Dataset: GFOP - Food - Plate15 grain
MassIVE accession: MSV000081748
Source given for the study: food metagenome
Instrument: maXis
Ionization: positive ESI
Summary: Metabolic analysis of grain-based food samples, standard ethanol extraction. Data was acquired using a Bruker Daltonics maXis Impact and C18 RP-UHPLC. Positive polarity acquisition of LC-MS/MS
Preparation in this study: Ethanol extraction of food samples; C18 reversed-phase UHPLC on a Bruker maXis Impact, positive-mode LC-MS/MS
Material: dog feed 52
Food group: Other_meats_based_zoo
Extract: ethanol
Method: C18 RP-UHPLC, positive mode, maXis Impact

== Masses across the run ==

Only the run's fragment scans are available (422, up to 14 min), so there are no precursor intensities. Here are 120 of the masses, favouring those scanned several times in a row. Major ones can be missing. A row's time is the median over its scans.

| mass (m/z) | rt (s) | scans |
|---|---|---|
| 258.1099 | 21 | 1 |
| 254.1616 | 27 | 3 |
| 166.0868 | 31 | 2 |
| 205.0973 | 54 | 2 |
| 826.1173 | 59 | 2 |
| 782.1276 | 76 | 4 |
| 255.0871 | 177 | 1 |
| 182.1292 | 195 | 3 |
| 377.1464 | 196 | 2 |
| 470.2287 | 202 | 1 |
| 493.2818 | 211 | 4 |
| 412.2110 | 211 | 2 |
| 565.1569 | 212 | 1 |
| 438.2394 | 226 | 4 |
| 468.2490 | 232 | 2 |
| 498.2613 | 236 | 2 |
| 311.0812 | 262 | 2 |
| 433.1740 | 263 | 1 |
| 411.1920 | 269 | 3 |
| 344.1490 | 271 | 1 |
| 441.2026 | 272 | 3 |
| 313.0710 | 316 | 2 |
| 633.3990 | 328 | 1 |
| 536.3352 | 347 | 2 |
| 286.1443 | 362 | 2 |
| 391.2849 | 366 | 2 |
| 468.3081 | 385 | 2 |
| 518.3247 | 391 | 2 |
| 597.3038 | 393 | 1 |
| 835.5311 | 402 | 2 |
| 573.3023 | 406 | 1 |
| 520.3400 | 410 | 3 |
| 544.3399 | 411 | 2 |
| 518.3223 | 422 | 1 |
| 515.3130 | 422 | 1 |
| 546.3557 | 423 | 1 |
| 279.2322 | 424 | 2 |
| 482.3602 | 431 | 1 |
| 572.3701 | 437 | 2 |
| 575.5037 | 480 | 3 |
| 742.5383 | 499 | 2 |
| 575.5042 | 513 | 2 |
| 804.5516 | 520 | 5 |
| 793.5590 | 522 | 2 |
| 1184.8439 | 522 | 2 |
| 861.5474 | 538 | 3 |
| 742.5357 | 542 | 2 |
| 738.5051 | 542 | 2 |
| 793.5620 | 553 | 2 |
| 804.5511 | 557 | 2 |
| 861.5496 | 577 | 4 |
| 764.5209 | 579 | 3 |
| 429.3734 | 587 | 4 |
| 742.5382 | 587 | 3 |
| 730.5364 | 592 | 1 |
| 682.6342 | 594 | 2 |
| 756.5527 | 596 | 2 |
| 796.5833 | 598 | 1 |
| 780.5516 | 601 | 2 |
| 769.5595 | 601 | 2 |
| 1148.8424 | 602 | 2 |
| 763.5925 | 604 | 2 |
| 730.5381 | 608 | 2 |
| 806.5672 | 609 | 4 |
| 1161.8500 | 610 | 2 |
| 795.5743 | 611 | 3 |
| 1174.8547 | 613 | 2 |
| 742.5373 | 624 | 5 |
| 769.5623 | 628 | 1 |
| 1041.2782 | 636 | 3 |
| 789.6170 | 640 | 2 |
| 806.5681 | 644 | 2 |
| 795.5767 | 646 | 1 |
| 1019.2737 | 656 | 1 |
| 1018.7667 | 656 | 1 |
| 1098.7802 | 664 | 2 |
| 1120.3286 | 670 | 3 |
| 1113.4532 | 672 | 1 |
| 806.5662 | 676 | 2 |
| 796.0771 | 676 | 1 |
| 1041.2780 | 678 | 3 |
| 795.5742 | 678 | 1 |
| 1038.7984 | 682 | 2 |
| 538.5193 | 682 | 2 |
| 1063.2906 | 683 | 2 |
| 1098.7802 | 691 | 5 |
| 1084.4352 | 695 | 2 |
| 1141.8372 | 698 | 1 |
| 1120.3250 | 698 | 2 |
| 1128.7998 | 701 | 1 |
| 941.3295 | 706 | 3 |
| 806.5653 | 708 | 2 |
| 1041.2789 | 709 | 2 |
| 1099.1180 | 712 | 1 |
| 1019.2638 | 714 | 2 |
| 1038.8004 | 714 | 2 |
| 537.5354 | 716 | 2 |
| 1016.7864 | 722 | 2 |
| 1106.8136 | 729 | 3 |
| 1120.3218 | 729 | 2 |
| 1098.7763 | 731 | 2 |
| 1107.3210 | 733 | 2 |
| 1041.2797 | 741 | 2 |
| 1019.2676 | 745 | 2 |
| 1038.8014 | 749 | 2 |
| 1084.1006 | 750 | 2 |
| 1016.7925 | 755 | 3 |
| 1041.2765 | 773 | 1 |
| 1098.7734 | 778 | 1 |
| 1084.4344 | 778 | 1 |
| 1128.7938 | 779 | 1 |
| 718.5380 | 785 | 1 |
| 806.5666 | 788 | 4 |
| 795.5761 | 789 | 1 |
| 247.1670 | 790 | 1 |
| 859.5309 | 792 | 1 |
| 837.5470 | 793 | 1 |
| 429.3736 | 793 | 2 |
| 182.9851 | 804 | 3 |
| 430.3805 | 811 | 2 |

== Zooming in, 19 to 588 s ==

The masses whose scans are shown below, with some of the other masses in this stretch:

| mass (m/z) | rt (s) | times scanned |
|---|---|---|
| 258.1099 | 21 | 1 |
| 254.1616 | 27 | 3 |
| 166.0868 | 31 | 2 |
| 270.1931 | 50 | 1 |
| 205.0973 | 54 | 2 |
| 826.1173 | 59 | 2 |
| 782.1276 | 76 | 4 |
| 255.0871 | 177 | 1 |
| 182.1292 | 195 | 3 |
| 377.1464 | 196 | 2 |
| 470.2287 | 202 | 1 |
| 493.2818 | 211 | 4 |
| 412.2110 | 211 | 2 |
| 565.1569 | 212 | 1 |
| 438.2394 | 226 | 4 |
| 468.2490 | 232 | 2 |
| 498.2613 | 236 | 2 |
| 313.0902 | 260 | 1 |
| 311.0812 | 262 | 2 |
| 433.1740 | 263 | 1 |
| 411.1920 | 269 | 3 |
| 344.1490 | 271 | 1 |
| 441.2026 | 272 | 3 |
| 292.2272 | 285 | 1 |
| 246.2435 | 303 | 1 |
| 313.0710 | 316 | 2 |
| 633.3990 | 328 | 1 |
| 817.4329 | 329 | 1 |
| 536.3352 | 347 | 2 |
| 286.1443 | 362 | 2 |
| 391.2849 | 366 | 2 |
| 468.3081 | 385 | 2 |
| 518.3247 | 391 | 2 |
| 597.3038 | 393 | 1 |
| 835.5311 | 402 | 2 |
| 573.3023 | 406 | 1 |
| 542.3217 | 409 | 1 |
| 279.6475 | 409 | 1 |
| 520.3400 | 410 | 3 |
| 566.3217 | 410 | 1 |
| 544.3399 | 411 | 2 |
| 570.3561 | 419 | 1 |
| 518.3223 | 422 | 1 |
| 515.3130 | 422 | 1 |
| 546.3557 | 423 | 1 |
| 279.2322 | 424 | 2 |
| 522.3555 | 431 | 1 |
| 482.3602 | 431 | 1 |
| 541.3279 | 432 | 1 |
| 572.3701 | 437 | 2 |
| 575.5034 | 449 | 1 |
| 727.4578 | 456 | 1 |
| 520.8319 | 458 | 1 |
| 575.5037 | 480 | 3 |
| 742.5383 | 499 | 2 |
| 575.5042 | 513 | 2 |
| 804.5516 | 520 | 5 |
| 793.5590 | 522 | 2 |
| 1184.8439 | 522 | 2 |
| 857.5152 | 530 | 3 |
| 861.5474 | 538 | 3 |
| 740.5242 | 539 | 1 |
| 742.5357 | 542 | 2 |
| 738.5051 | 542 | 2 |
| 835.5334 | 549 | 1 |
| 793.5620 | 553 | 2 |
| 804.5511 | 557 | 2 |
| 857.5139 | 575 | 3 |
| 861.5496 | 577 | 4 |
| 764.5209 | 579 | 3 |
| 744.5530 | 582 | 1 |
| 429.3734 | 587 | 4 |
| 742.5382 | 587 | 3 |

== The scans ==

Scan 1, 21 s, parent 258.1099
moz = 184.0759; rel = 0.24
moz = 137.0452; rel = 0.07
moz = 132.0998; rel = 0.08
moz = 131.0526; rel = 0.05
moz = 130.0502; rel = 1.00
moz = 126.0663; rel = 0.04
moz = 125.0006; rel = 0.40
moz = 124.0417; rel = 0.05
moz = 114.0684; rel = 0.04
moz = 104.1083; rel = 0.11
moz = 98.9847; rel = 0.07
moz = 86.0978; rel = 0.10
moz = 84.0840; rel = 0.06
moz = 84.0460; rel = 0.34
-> The ion is C8H21NO6P+. Confidence 0.97. Likely class: Glycerophospholipids. This scan alone may not settle the call.
Peak formulas, by exact mass: m/z 130.0502 C5H8NO3+; m/z 125.0006 C2H6O4P+ (loss of C6H15NO2); m/z 98.9847 H4O4P+ (loss of C8H17NO2)

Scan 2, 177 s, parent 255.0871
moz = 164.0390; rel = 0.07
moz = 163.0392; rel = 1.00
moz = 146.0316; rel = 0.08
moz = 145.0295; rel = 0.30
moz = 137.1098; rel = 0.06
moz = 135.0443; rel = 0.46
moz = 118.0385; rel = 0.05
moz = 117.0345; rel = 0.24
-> [M+H]+ of C12H14O6; best candidate, uncertain: O=C(C=Cc1ccc(O)c(O)c1)OCC(O)CO. Confidence 0.60. Likely class: Cinnamic acids and derivatives.
Peak formulas, by exact mass: m/z 163.0392 C9H7O3+ (loss of C3H8O3); m/z 145.0295 C9H5O2+; m/z 135.0443 C8H7O2+ (loss of C4H8O4); m/z 117.0345 C8H5O+ (loss of C4H10O5)
Possible structures for C12H14O6 [M+H]+ (probability): O=C(C=Cc1ccc(O)c(O)c1)OCC(O)CO (60%); O=C(C=Cc1ccc(O)c(O)c1)OC(CO)CO (13%); not listed (27%)

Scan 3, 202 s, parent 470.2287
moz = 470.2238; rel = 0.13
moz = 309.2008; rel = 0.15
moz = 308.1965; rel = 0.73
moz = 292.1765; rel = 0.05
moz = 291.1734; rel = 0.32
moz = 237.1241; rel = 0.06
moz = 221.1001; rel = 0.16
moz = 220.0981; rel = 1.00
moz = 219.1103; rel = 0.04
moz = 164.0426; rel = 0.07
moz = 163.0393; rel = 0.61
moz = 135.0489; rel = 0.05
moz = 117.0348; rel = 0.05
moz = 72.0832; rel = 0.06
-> Tentatively NCCCN(CCCCNC(=O)C=Cc1ccc(O)c(O)c1)C(=O)C=Cc1ccc(O)c(O)c1 or a related isomer (C25H31N3O6, [M+H]+). Confidence 0.52.
Peak formulas, by exact mass: m/z 308.1965 C16H26N3O3+ (loss of C9H6O3); m/z 291.1734 C19H21N3+•; m/z 237.1241 C12H17N2O3+; m/z 220.0981 C12H14NO3+; m/z 163.0393 C9H7O3+

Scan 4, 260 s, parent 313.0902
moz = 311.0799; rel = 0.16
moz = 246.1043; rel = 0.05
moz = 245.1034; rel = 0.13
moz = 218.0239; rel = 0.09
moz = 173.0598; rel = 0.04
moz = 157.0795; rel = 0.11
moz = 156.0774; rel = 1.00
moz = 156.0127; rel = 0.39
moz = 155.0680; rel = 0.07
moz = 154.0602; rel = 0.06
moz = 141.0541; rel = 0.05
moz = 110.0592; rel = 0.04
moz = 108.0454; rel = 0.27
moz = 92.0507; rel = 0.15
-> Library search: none. Formula candidates: C13H12F3N4O2+ 0.11.

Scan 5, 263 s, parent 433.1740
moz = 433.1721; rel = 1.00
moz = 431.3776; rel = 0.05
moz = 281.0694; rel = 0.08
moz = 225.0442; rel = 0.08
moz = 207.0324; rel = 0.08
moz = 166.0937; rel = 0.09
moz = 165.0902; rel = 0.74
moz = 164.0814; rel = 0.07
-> The ion is C23H26N2NaO5+. This ion alone may not settle the call.

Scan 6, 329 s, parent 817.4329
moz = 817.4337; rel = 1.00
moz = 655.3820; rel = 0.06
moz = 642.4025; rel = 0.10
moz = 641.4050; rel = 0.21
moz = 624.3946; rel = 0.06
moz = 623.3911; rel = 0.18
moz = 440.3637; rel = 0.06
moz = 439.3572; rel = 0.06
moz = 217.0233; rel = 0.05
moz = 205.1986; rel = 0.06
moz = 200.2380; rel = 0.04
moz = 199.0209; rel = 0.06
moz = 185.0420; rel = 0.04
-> [M+Na]+ of C42H66O14; probably Wedelin, CC1(C)CCC2(C(=O)OC3OC(CO)C(O)C(O)C3O)CCC3(C)C(=CCC4C5(C)CCC(OC6OC(C(=O)O)C(O)C(O)C6O)C(C)(C)C5CCC43C)C2C1 or a near isomer. Confidence 0.85. Likely class: Prenol lipids.
Peak formulas, by exact mass: m/z 817.4337 C42H66NaO14+ (precursor); m/z 655.3820 C36H56NaO9+ (loss of C6H10O5); m/z 623.3911 C36H56NaO7+ (loss of C6H10O7); m/z 440.3637 C28H49NaO2+•; m/z 199.0209 C6H8NaO6+; m/z 185.0420 C6H10NaO5+
Possible structures for C42H66O14 [M+Na]+ (probability): Wedelin, CC1(C)CCC2(C(=O)OC3OC(CO)C(O)C(O)C3O)CCC3(C)C(=CCC4C5(C)CCC(OC6OC(C(=O)O)C(O)C(O)C6O)C(C)(C)C5CCC43C)C2C1 (21%); CC1CCC2(C(=O)OC3OC(CO)C(O)C(O)C3O)CCC3(C)C(=CCC4C5(C)CCC(OC6OC(C(=O)O)C(O)C(O)C6O)C(C)(C)C5CCC43C)C2C1C (7%); CC1(C(=O)OC2OC(CO)C(O)C(O)C2O)CCC2(C)CCC3(C)C(=CCC4C5(C)CCC(OC6OC(C(=O)O)C(O)C(O)C6O)C(C)(C)C5CCC43C)C2C1 (3%); not listed (69%)

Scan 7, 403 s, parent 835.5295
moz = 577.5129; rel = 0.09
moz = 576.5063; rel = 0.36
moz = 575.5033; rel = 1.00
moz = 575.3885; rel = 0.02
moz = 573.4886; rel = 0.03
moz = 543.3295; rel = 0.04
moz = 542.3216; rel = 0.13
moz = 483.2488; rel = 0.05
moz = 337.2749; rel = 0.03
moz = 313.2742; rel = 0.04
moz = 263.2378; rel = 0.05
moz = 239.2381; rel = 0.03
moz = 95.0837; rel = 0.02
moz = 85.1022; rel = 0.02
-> A weak lead: PI 34:2, C43H79O13P, [M+H]+. Confidence 0.63.
Peak formulas, by exact mass: m/z 575.5033 C37H67O4+; m/z 263.2378 C18H31O+

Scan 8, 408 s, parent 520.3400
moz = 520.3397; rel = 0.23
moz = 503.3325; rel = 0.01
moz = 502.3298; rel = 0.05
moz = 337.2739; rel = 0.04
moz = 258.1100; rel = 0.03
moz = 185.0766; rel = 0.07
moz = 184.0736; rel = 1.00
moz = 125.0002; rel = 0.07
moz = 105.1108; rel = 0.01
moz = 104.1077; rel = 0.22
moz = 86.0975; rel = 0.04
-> Level 3: LPC 18:2 | C26H50NO7P | [M+H]+.
Peak formulas, by exact mass: m/z 520.3397 C26H51NO7P+ (precursor); m/z 502.3298 C26H49NO6P+ (loss of H2O); m/z 184.0736 C5H15NO4P+; m/z 125.0002 C2H6O4P+; m/z 104.1077 C5H14NO+

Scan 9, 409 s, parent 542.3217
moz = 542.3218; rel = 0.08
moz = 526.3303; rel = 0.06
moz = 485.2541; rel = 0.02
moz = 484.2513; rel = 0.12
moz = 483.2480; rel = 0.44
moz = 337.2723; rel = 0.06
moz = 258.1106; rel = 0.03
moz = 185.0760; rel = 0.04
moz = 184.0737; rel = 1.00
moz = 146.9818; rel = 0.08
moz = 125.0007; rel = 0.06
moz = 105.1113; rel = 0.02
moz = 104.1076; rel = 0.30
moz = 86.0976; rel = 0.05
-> Comes out with scan 8, and together they fit one molecule, C26H50NO7P, as [M+H]+ there and [M+Na]+ here. The ion is then C26H50NNaO7P+.
Peak formulas, by exact mass: m/z 542.3218 C26H50NNaO7P+ (precursor); m/z 483.2480 C23H41NaO7P+ (loss of C3H9N); m/z 337.2723 C19H38NaO3+; m/z 146.9818 C2H5NaO4P+; m/z 104.1076 C5H14NO+; m/z 86.0976 C5H12N+

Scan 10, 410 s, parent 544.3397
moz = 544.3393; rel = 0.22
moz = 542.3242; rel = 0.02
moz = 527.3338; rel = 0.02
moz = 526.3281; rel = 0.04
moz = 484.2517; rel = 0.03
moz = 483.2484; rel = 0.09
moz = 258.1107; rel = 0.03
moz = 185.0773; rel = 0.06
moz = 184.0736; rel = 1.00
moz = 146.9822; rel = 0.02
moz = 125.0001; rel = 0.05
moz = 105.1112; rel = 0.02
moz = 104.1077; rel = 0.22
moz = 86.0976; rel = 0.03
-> LPC 20:4, C28H50NO7P, [M+H]+; lysophosphatidylcholine by its class-specific fragments.
Peak formulas, by exact mass: m/z 544.3393 C28H51NO7P+ (precursor); m/z 526.3281 C28H49NO6P+ (loss of H2O); m/z 184.0736 C5H15NO4P+; m/z 125.0001 C2H6O4P+; m/z 104.1077 C5H14NO+

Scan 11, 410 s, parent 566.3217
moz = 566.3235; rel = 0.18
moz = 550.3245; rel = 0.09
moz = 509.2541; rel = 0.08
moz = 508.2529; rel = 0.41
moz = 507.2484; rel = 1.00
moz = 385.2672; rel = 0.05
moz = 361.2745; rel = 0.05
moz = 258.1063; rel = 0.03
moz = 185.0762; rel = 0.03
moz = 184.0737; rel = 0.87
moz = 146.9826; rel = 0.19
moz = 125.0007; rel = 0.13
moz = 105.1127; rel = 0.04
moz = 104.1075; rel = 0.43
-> Comes out with scan 10, and the two masses fit one molecule, C28H50NO7P, as [M+H]+ there and [M+Na]+ here. A weak lead: LPC 20:4, C28H50NO7P, [M+Na]+. Confidence 0.58.
Peak formulas, by exact mass: m/z 566.3235 C28H50NNaO7P+ (precursor); m/z 507.2484 C25H41NaO7P+ (loss of C3H9N); m/z 361.2745 C23H37O3+; m/z 146.9826 C2H5NaO4P+; m/z 104.1075 C5H14NO+

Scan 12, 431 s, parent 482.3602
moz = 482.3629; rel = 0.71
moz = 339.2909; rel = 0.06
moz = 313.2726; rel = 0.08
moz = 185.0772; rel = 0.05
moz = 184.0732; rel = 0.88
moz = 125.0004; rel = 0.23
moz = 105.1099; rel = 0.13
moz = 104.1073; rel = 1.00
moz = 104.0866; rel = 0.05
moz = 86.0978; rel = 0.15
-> Probably LPC O-16:0, C24H52NO6P, as [M+H]+. Confidence 0.74.
Peak formulas, by exact mass: m/z 482.3629 C24H53NO6P+ (precursor); m/z 339.2909 C21H39O3+; m/z 184.0732 C5H15NO4P+; m/z 125.0004 C2H6O4P+; m/z 104.1073 C5H14NO+

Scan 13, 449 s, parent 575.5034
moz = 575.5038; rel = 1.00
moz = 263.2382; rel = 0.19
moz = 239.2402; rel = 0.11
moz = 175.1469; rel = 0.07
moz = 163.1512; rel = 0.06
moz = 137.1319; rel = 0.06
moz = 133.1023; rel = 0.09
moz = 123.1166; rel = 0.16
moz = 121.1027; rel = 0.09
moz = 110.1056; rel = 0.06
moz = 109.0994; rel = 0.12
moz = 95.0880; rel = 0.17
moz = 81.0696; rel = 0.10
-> Best ion formula, uncertain: C37H67O4+. This spectrum alone may not be enough to confirm it.

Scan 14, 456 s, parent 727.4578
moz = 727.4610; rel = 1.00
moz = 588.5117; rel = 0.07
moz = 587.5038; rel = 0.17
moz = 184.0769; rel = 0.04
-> Best ion formula, uncertain: C37H68NaO12+. This ion alone may not settle the call. Confidence 0.69.

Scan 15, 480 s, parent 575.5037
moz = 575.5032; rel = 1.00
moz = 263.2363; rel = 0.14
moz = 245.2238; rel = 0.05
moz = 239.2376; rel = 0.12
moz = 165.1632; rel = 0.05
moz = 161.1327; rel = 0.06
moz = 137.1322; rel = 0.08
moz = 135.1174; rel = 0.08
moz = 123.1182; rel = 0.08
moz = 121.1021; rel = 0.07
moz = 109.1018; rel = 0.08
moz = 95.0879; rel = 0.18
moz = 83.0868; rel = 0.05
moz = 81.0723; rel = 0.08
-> The ion is C37H67O4+.

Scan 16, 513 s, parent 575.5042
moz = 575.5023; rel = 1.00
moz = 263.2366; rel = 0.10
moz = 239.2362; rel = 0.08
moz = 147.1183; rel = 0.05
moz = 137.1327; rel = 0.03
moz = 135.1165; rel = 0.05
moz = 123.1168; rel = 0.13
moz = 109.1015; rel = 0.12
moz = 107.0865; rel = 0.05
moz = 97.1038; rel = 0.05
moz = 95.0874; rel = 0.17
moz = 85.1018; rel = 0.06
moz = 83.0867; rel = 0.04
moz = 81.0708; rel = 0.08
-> The ion is C37H67O4+. Confidence 0.99. Likely class: Glycerolipids.
Peak formulas, by exact mass: m/z 575.5023 C37H67O4+ (precursor); m/z 263.2366 C18H31O+; m/z 137.1327 C10H17+; m/z 135.1165 C10H15+; m/z 123.1168 C9H15+; m/z 109.1015 C8H13+; m/z 107.0865 C8H11+; m/z 85.1018 C6H13+; m/z 81.0708 C6H9+

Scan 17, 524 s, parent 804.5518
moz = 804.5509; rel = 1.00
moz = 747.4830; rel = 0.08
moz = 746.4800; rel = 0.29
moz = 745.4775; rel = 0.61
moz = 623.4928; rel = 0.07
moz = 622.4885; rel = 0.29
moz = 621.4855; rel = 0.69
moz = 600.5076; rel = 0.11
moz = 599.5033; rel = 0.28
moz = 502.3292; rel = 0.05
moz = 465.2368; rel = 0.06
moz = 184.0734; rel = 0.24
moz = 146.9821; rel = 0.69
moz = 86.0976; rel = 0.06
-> The ion is C44H80NNaO8P+. Confidence 0.98. Likely class: Glycerophospholipids.
Peak formulas, by exact mass: m/z 745.4775 C41H71NaO8P+ (loss of C3H9N); m/z 146.9821 C2H5NaO4P+; m/z 86.0976 C5H12N+

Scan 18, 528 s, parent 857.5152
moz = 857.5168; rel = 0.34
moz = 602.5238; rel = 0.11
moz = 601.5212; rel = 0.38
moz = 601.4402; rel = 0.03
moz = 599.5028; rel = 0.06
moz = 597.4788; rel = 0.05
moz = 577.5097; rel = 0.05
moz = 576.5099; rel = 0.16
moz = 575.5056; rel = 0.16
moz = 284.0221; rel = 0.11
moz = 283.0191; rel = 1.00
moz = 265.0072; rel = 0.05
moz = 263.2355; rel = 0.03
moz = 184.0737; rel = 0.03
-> Ion C43H79NaO13P+, likely [M+Na]+ of C43H79O13P; structure open. Confidence 0.99. Likely class: Glycerophospholipids.
Peak formulas, by exact mass: m/z 857.5168 C43H79NaO13P+ (precursor); m/z 601.5212 C39H69O4+; m/z 575.5056 C37H67O4+; m/z 283.0191 C6H13NaO9P+

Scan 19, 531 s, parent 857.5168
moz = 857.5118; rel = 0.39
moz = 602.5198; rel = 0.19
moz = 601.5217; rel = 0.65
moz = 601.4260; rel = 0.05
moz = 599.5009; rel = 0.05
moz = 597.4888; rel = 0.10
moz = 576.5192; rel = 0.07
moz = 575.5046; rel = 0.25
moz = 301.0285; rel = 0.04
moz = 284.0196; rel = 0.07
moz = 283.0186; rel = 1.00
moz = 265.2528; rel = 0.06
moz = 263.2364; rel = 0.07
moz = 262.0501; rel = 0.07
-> Ion C43H79NaO13P+, likely [M+Na]+ of C43H79O13P; structure open. Confidence 0.96. Likely class: Glycerophospholipids.
Peak formulas, by exact mass: m/z 857.5118 C43H79NaO13P+ (precursor); m/z 601.5217 C39H69O4+; m/z 601.4260 C33H62O7P+; m/z 599.5009 C37H68NaO4+; m/z 283.0186 C6H13NaO9P+; m/z 265.2528 C18H33O+

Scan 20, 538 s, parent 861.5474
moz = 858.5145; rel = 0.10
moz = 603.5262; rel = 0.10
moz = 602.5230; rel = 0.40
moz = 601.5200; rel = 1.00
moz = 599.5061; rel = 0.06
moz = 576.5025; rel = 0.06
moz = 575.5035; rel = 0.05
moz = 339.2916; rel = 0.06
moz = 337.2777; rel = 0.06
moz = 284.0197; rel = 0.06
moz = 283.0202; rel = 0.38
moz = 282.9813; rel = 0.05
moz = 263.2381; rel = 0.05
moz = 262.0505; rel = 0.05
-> Ion C45H82O13P+, likely [M+H]+ of C45H81O13P; structure open. Confidence 0.83.
Peak formulas, by exact mass: m/z 601.5200 C39H69O4+; m/z 599.5061 C39H67O4+; m/z 575.5035 C37H67O4+; m/z 263.2381 C18H31O+

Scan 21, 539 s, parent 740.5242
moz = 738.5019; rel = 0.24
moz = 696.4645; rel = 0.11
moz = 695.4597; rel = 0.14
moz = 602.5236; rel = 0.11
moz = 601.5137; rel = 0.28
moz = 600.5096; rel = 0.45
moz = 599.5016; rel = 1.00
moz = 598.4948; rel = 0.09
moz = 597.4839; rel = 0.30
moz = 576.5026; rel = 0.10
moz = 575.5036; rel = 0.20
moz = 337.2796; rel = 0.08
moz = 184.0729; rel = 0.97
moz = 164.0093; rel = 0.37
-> The ion is C41H75NO8P+.

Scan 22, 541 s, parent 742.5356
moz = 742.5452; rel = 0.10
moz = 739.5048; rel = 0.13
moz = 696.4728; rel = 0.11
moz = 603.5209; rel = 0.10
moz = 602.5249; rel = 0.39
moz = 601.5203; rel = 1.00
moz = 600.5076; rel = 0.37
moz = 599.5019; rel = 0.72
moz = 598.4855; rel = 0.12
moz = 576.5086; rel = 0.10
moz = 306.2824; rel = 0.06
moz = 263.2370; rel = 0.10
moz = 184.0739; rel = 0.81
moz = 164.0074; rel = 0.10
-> The ion is C41H77NO8P+. Confidence 0.99. Likely class: Glycerophospholipids.
Peak formulas, by exact mass: m/z 742.5452 C41H77NO8P+ (precursor); m/z 696.4728 C39H69O8P+•; m/z 601.5203 C39H69O4+ (loss of C2H8NO4P); m/z 598.4855 C38H64NO4+; m/z 263.2370 C18H31O+; m/z 184.0739 C5H15NO4P+

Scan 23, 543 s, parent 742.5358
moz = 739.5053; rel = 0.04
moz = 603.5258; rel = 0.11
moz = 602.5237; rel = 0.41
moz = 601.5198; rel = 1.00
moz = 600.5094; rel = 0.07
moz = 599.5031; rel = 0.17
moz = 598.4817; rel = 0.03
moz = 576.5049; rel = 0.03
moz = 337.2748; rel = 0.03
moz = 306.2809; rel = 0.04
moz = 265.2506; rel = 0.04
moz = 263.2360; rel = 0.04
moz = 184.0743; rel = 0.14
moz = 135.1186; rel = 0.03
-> The ion is C41H77NO8P+. Confidence 0.99. Likely class: Glycerophospholipids.
Peak formulas, by exact mass: m/z 601.5198 C39H69O4+ (loss of C2H8NO4P); m/z 599.5031 C39H67O4+; m/z 184.0743 C5H15NO4P+

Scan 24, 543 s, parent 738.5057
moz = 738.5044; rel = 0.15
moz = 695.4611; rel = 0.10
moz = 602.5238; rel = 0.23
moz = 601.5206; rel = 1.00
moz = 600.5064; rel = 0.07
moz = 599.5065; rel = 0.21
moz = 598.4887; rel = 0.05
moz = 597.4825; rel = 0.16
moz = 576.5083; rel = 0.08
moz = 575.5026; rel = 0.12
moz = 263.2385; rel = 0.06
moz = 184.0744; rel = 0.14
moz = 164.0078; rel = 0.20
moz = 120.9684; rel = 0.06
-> Best ion formula, uncertain: C39H74NNaO8P+. Confidence 0.86. Likely class: Glycerophospholipids.
Peak formulas, by exact mass: m/z 738.5044 C39H74NNaO8P+ (precursor); m/z 695.4611 C37H69NaO8P+ (loss of C2H5N); m/z 263.2385 C18H31O+; m/z 164.0078 C2H8NNaO4P+; m/z 120.9684 C2H2O4P+

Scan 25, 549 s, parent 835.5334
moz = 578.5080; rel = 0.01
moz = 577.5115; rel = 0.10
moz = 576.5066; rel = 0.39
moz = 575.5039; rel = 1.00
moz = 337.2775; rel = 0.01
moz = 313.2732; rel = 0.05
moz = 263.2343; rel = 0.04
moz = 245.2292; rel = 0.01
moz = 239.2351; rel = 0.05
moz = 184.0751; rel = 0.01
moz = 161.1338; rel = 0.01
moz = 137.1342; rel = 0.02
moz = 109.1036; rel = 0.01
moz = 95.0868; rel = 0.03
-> A weak lead: PI 34:2, C43H79O13P, [M+H]+. Confidence 0.64.
Peak formulas, by exact mass: m/z 575.5039 C37H67O4+; m/z 313.2732 C19H37O3+

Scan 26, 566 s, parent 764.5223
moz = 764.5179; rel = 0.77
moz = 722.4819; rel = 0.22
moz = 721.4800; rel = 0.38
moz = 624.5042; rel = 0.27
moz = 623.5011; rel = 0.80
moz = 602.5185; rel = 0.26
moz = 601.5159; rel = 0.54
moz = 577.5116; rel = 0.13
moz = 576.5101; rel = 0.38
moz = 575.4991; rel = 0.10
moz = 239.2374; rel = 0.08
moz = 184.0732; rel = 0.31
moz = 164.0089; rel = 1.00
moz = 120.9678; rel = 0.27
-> The ion is C41H76NNaO8P+. Confidence 0.98. Likely class: Glycerophospholipids.
Peak formulas, by exact mass: m/z 764.5179 C41H76NNaO8P+ (precursor); m/z 721.4800 C39H71NaO8P+ (loss of C2H5N); m/z 623.5011 C39H68NaO4+ (loss of C2H8NO4P); m/z 601.5159 C37H70NaO4+ (loss of C4H6NO4P); m/z 239.2374 C16H31O+; m/z 164.0089 C2H8NNaO4P+; m/z 120.9678 C2H2O4P+

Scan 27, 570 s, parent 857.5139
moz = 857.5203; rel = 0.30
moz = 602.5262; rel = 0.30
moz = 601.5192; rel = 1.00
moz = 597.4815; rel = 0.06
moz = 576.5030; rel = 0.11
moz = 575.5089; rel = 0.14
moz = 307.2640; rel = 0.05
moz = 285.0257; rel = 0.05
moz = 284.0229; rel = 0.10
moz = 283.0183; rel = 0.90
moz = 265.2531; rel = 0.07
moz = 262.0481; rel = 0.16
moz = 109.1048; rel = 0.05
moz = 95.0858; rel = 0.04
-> Ion C43H79NaO13P+, likely [M+Na]+ of C43H79O13P; structure open. Confidence 0.96. Likely class: Glycerophospholipids.
Peak formulas, by exact mass: m/z 857.5203 C43H79NaO13P+ (precursor); m/z 307.2640 C20H35O2+; m/z 283.0183 C6H13NaO9P+; m/z 265.2531 C18H33O+; m/z 262.0481 C13H10O6+•

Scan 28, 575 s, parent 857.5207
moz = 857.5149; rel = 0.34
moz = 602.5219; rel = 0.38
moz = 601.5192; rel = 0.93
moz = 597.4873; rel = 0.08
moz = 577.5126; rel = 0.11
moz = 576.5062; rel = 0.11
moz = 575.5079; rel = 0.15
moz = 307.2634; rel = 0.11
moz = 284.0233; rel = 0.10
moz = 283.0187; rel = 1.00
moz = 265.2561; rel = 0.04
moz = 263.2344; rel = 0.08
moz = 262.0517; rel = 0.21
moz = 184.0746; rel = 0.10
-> Ion C43H79NaO13P+, likely [M+Na]+ of C43H79O13P; structure open. Confidence 0.96. Likely class: Glycerophospholipids.
Peak formulas, by exact mass: m/z 857.5149 C43H79NaO13P+ (precursor); m/z 307.2634 C20H35O2+; m/z 283.0187 C6H13NaO9P+; m/z 263.2344 C16H32NaO+

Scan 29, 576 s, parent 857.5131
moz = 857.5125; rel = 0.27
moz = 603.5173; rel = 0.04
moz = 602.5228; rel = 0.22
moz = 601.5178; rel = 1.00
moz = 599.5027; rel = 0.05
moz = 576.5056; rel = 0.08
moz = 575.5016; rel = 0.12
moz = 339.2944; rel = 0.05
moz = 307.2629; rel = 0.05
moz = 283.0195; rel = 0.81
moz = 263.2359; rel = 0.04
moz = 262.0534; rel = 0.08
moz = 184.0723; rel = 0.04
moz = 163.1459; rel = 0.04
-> Ion C43H79NaO13P+, likely [M+Na]+ of C43H79O13P; structure open. Confidence 0.95. Likely class: Glycerophospholipids.
Peak formulas, by exact mass: m/z 857.5125 C43H79NaO13P+ (precursor); m/z 575.5016 C35H68NaO4+; m/z 307.2629 C20H35O2+; m/z 283.0195 C6H13NaO9P+; m/z 263.2359 C16H32NaO+

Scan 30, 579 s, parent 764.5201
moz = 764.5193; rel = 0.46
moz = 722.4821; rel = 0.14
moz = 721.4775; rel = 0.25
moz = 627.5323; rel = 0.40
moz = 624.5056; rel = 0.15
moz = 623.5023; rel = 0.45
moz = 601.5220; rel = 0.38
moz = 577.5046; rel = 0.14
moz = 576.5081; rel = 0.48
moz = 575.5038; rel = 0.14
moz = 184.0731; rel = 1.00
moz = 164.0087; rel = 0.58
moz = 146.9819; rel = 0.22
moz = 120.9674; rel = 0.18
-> Best ion formula, uncertain: C41H76NNaO8P+. Confidence 0.79. Likely class: Glycerophospholipids.
Peak formulas, by exact mass: m/z 764.5193 C41H76NNaO8P+ (precursor); m/z 721.4775 C39H71NaO8P+ (loss of C2H5N); m/z 627.5323 C39H72NaO4+ (loss of C2H4NO4P); m/z 623.5023 C39H68NaO4+ (loss of C2H8NO4P); m/z 601.5220 C39H69O4+ (loss of C2H7NNaO4P); m/z 164.0087 C2H8NNaO4P+; m/z 146.9819 C2H5NaO4P+

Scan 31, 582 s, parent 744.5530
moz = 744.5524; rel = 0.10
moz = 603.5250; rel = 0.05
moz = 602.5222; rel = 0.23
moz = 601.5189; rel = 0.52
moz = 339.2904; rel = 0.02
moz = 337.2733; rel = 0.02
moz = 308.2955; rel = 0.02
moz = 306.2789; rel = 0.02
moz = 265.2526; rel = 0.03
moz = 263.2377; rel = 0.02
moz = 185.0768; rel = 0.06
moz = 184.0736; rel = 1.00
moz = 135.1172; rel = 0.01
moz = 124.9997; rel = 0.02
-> The ion is C41H79NO8P+. Confidence 0.99. Likely class: Glycerophospholipids.
Peak formulas, by exact mass: m/z 744.5524 C41H79NO8P+ (precursor); m/z 601.5189 C39H69O4+; m/z 184.0736 C5H15NO4P+

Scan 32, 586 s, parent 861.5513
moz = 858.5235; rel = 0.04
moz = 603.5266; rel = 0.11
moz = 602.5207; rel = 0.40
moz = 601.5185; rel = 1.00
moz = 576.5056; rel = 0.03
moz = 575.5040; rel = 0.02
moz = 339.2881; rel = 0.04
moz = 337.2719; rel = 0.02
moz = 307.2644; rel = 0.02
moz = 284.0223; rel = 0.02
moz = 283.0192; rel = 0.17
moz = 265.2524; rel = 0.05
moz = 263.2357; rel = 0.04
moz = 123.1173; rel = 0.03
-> Ion C45H82O13P+, likely [M+H]+ of C45H81O13P; structure open. Confidence 0.84.
Peak formulas, by exact mass: m/z 601.5185 C39H69O4+; m/z 265.2524 C18H33O+

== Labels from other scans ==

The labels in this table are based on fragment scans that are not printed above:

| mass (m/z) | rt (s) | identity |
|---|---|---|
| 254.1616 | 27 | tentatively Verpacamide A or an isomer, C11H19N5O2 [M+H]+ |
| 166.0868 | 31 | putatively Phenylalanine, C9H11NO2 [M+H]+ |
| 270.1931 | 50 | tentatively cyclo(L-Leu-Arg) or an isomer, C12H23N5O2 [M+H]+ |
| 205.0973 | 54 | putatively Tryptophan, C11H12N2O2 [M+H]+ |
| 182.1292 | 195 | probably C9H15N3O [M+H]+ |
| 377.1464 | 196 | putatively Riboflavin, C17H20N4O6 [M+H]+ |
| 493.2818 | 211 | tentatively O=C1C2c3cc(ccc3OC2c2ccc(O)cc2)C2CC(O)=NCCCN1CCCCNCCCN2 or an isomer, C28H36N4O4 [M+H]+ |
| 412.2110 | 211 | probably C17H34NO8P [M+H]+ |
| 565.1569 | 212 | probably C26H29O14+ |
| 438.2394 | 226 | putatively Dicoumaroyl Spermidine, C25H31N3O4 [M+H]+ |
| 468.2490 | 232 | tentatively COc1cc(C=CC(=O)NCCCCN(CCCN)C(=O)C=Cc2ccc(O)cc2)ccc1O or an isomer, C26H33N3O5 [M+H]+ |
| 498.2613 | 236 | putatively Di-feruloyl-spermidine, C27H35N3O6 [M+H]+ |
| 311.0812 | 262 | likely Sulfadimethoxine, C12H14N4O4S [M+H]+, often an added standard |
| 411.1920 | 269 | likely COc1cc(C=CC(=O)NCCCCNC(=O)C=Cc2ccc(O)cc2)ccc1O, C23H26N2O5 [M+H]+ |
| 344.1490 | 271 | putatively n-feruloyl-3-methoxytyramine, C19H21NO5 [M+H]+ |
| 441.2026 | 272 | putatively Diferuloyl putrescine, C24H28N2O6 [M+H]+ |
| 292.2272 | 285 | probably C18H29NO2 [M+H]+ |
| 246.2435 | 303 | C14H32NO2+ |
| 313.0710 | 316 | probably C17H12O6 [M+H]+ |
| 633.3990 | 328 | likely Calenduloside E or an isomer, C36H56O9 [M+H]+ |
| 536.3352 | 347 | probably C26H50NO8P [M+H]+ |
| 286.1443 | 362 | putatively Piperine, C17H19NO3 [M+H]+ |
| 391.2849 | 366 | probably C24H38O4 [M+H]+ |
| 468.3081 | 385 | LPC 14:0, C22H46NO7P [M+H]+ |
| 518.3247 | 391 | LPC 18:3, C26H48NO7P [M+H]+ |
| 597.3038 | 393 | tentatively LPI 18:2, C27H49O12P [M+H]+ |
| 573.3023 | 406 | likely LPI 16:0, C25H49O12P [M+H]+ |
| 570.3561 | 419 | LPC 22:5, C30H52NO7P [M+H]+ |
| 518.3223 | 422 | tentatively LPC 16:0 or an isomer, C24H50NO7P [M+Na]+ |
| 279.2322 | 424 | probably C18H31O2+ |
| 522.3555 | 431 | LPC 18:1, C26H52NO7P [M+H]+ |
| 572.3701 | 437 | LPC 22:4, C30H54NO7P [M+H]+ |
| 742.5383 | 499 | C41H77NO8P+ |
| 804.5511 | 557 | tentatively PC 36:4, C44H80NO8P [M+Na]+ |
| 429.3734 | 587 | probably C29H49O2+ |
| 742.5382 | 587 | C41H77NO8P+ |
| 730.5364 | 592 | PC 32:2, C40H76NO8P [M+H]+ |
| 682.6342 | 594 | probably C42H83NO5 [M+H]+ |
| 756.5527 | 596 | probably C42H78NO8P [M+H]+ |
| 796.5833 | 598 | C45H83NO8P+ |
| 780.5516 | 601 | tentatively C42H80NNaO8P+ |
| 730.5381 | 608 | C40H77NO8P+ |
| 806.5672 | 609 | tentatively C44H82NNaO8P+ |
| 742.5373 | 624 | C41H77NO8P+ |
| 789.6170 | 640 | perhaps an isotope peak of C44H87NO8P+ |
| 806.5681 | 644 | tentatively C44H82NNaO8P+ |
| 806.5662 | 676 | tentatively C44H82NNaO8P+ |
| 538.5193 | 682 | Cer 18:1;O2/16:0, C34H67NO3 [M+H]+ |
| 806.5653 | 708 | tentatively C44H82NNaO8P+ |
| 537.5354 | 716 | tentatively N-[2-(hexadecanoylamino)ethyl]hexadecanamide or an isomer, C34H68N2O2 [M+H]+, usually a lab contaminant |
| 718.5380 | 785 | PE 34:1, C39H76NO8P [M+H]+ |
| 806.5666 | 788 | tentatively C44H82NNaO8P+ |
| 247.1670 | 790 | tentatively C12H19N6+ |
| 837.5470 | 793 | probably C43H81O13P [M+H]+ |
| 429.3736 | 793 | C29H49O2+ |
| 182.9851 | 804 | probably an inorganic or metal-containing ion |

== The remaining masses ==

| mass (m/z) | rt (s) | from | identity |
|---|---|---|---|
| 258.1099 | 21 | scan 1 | probably C8H21NO6P+ |
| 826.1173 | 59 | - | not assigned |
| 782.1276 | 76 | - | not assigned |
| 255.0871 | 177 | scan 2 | tentatively O=C(C=Cc1ccc(O)c(O)c1)OCC(O)CO, C12H14O6 [M+H]+ |
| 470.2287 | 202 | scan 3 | tentatively NCCCN(CCCCNC(=O)C=Cc1ccc(O)c(O)c1)C(=O)C=Cc1ccc(O)c(O)c1 or an isomer, C25H31N3O6 [M+H]+ |
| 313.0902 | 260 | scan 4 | not assigned |
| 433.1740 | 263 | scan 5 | probably C23H26N2NaO5+ |
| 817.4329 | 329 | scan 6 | likely Wedelin or an isomer, C42H66O14 [M+Na]+ |
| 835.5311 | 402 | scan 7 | tentatively PI 34:2, C43H79O13P [M+H]+ |
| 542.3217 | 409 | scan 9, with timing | probably [M+Na]+ of the molecule that gives 520.3400 (LPC 18:2) |
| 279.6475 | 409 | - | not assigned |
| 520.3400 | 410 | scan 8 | LPC 18:2, C26H50NO7P [M+H]+ |
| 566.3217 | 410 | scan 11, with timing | probably [M+Na]+ of the molecule that gives 544.3399 (LPC 20:4) |
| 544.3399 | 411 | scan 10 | LPC 20:4, C28H50NO7P [M+H]+ |
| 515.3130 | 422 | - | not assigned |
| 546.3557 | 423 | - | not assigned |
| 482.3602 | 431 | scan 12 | likely LPC O-16:0, C24H52NO6P [M+H]+ |
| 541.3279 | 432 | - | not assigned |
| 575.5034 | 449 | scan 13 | tentatively C37H67O4+ |
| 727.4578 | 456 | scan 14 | tentatively C37H68NaO12+ |
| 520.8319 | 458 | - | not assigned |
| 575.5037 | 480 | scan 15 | probably C37H67O4+ |
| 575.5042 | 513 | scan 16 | C37H67O4+ |
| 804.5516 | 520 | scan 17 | C44H80NNaO8P+ |
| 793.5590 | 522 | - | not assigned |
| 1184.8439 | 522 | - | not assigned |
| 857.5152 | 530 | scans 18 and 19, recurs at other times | probably C43H79O13P [M+Na]+ (perhaps background, or a peak's tail) |
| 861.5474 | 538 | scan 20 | probably C45H81O13P [M+H]+ |
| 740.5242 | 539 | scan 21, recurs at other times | probably C41H75NO8P+ (perhaps background, or a peak's tail) |
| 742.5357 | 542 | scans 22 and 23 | C41H77NO8P+ |
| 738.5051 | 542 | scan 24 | tentatively C39H74NNaO8P+ |
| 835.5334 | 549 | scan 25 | tentatively PI 34:2, C43H79O13P [M+H]+ |
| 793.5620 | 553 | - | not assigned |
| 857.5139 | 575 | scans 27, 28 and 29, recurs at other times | probably C43H79O13P [M+Na]+ (perhaps background, or a peak's tail) |
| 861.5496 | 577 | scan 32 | probably C45H81O13P [M+H]+ |
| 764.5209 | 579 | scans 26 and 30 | C41H76NNaO8P+ |
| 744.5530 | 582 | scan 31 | C41H79NO8P+ |
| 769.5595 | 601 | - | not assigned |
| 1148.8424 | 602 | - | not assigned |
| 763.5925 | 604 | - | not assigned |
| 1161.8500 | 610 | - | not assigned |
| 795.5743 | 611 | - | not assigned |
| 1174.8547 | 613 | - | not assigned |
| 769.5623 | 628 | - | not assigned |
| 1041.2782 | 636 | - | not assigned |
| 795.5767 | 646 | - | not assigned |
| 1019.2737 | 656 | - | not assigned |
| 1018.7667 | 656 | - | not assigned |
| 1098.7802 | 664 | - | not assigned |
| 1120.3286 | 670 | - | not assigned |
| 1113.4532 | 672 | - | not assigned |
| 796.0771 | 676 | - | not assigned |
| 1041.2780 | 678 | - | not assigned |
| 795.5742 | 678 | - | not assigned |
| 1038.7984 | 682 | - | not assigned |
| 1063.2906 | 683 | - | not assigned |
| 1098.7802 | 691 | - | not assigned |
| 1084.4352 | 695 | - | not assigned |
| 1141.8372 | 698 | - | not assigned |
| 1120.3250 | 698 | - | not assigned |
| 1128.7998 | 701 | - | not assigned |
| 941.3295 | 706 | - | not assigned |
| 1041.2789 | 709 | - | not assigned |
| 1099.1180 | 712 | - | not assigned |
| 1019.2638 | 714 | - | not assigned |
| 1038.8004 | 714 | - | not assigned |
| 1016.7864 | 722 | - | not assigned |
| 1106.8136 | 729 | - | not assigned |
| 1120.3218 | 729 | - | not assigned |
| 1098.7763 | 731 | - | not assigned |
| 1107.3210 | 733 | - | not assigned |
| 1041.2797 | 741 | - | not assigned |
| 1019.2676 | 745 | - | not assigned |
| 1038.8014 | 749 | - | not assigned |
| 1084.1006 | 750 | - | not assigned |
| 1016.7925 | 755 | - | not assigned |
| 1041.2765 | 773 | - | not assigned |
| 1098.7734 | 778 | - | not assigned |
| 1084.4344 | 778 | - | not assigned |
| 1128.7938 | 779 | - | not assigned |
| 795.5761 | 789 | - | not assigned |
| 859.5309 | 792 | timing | probably [M+Na]+ of the molecule that gives 837.5470 (C43H81O13P) |
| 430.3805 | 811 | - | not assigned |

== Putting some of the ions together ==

- At 410 s, 2 masses probably come from one molecule, LPC 18:2 (C26H50NO7P): 520.3400 [M+H]+ and 542.3217 [M+Na]+.
- At 411 s, 2 masses probably come from one molecule, LPC 20:4 (C28H50NO7P): 544.3399 [M+H]+ and 566.3217 [M+Na]+.
- At 793 s, 2 masses probably come from one molecule, C43H81O13P: 837.5470 [M+H]+ and 859.5309 [M+Na]+.